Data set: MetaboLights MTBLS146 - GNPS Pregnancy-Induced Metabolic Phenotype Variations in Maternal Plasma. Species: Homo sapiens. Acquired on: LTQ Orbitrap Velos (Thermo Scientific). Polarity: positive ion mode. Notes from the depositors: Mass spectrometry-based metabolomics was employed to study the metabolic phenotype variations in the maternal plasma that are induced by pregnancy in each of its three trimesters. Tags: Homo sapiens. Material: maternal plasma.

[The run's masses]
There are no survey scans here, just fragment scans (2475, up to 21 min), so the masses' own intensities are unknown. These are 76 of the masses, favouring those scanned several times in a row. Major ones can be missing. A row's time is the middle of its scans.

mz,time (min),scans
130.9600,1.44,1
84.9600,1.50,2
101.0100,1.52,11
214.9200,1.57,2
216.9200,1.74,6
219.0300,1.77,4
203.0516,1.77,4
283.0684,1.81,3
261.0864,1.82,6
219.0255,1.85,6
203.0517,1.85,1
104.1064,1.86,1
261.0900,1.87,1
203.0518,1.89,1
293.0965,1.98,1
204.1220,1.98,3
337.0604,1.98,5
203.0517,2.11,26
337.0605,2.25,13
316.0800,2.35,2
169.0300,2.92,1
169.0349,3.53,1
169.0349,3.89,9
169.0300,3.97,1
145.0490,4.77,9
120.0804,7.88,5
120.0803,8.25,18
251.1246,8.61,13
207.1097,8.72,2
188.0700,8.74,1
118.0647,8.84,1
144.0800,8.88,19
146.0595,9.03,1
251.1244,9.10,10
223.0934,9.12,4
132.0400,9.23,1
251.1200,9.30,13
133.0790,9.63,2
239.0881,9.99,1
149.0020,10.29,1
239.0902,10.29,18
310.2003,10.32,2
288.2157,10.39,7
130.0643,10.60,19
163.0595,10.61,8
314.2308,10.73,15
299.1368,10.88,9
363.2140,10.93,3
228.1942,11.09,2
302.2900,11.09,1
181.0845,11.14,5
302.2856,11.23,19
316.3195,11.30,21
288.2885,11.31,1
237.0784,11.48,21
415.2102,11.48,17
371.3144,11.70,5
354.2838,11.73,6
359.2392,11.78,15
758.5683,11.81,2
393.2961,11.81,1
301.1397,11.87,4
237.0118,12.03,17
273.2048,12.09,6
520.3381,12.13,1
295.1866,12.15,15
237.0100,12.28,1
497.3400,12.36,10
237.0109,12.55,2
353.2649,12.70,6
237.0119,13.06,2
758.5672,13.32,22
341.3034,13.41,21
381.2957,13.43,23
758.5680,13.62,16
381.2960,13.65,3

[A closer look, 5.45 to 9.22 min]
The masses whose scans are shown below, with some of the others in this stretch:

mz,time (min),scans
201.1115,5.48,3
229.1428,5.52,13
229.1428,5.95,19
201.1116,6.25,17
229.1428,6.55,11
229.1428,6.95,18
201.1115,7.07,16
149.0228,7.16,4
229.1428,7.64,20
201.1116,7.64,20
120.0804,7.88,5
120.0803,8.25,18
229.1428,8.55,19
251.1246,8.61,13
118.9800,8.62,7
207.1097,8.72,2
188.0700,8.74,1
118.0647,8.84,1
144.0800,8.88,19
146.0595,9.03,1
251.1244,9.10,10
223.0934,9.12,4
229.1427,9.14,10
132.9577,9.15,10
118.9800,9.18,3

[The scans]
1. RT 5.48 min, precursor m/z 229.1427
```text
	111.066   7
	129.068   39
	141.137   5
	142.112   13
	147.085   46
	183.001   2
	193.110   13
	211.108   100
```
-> Tentative composition C12H21O4+. This scan alone may not settle the call. Much of the strong signal is not assigned to this ion.

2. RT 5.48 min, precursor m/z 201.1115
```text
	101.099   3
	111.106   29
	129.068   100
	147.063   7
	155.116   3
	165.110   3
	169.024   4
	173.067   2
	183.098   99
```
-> Tentative composition C10H17O4+. This scan alone may not settle the call.

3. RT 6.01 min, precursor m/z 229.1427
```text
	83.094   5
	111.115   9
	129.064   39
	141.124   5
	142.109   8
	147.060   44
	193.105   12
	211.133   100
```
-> Tentative composition C12H21O4+. This scan alone may not settle the call.
Annotated peaks:
- 211.133 C12H19O3+

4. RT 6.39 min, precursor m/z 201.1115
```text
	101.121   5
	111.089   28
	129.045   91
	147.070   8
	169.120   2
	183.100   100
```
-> Tentative composition C10H17O4+. This scan alone may not settle the call. Much of the strong signal is not assigned to this ion.

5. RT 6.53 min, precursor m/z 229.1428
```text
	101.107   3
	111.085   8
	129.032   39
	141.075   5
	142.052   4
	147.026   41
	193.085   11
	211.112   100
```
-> Tentative composition C12H21O4+. This scan alone may not settle the call. Much of the strong signal is not assigned to this ion.

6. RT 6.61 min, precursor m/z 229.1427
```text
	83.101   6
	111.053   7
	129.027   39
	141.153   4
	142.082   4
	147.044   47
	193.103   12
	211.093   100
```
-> Tentative composition C12H21O4+. This scan alone may not settle the call. Much of the strong signal is not assigned to this ion.

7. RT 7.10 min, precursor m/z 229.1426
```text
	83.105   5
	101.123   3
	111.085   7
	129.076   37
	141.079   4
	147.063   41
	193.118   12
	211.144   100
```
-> Tentative composition C12H21O4+. This scan alone may not settle the call. Much of the strong signal is not assigned to this ion.

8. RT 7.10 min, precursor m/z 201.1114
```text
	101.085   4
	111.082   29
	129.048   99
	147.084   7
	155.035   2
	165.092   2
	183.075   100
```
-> Tentative composition C10H17O4+. This scan alone may not settle the call. Much of the strong signal is not assigned to this ion.

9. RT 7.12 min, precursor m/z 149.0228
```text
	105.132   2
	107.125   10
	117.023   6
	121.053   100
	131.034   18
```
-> Tentative composition C8H5O3+. This scan alone may not settle the call. Much of the strong signal is not assigned to this ion.

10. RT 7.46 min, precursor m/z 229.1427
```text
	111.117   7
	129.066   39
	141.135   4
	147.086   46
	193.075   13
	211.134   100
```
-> Tentative composition C12H21O4+. This scan alone may not settle the call.
Annotated peaks:
- 211.134 C12H19O3+
- 111.117 C8H15+

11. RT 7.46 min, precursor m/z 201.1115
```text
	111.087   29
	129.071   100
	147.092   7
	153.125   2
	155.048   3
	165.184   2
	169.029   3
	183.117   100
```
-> Tentative composition C10H17O4+. This scan alone may not settle the call. Much of the strong signal is not assigned to this ion.

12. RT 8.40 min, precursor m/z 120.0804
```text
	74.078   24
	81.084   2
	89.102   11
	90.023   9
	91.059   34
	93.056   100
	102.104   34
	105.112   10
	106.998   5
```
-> Tentative composition C8H10N+. This scan alone may not settle the call.

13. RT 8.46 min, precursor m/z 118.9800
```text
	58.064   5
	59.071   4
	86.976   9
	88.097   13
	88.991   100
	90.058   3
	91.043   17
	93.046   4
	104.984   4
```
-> Likely inorganic or metal-containing ion. This scan alone may not settle the call.

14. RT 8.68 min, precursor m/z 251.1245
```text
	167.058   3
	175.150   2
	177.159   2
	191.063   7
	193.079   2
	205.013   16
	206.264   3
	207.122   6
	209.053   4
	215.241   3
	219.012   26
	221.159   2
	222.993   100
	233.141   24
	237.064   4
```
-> Composition C12H20NaO4+; not identified further. This ion alone may not settle the call. Much of the strong signal is not assigned to this ion.

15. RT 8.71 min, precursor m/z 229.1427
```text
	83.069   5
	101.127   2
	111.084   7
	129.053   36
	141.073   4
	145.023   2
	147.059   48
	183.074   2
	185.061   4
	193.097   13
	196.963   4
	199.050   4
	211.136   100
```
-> Tentative composition C12H21O4+. This scan alone may not settle the call.

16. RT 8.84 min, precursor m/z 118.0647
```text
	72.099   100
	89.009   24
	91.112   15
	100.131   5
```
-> Tentative composition C8H8N+. This scan alone may not settle the call. Much of the strong signal is not assigned to this ion.

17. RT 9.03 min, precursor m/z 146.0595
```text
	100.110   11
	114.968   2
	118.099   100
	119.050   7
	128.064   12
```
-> Tentative composition C9H8NO+. This scan alone may not settle the call. Much of the strong signal is not assigned to this ion.

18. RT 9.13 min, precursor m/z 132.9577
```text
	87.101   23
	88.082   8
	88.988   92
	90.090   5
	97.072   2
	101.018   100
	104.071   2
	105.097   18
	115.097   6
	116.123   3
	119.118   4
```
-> Likely inorganic or metal-containing ion. This scan alone may not settle the call.

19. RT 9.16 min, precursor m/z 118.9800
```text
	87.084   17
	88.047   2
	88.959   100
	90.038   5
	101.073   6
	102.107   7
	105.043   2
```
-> Likely inorganic or metal-containing ion. This scan alone may not settle the call.

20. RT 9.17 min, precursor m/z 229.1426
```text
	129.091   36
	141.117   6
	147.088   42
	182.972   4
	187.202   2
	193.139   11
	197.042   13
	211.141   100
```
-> Tentative composition C12H21O4+. This scan alone may not settle the call. Much of the strong signal is not assigned to this ion.

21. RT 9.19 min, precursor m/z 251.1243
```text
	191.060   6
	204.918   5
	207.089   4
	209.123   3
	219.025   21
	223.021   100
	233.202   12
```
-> Tentative composition C12H20NaO4+. This ion alone may not settle the call. Much of the strong signal is not assigned to this ion.

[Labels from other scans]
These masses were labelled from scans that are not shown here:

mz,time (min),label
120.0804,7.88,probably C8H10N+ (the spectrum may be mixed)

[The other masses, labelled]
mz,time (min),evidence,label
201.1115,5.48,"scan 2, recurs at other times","tentatively C10H17O4+ (perhaps background, or a peak's tail)"
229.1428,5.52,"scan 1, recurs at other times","tentatively C12H21O4+ (the spectrum may be mixed) (perhaps background, or a peak's tail)"
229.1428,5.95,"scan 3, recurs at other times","tentatively C12H21O4+ (perhaps background, or a peak's tail)"
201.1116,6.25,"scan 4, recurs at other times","tentatively C10H17O4+ (the spectrum may be mixed) (perhaps background, or a peak's tail)"
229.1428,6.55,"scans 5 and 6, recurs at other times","tentatively C12H21O4+ (the spectrum may be mixed) (perhaps background, or a peak's tail)"
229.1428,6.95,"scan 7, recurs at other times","tentatively C12H21O4+ (the spectrum may be mixed) (perhaps background, or a peak's tail)"
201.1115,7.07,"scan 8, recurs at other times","tentatively C10H17O4+ (the spectrum may be mixed) (perhaps background, or a peak's tail)"
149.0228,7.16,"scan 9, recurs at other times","tentatively C8H5O3+ (the spectrum may be mixed) (perhaps background, or a peak's tail)"
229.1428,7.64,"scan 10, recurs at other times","tentatively C12H21O4+ (perhaps background, or a peak's tail)"
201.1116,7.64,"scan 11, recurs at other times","tentatively C10H17O4+ (the spectrum may be mixed) (perhaps background, or a peak's tail)"
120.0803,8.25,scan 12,tentatively C8H10N+
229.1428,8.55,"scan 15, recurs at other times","tentatively C12H21O4+ (perhaps background, or a peak's tail)"
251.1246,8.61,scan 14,probably C12H20NaO4+ (the spectrum may be mixed)
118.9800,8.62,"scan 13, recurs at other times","probably an inorganic or metal-containing ion (perhaps background, or a peak's tail)"
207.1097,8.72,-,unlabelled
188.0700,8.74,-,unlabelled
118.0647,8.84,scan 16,tentatively C8H8N+ (the spectrum may be mixed)
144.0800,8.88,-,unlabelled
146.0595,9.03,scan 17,tentatively C9H8NO+ (the spectrum may be mixed)
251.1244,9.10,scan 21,tentatively C12H20NaO4+ (the spectrum may be mixed)
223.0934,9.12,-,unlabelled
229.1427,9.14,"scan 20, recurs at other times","tentatively C12H21O4+ (the spectrum may be mixed) (perhaps background, or a peak's tail)"
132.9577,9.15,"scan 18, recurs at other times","probably an inorganic or metal-containing ion (perhaps background, or a peak's tail)"
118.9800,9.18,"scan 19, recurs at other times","probably an inorganic or metal-containing ion (perhaps background, or a peak's tail)"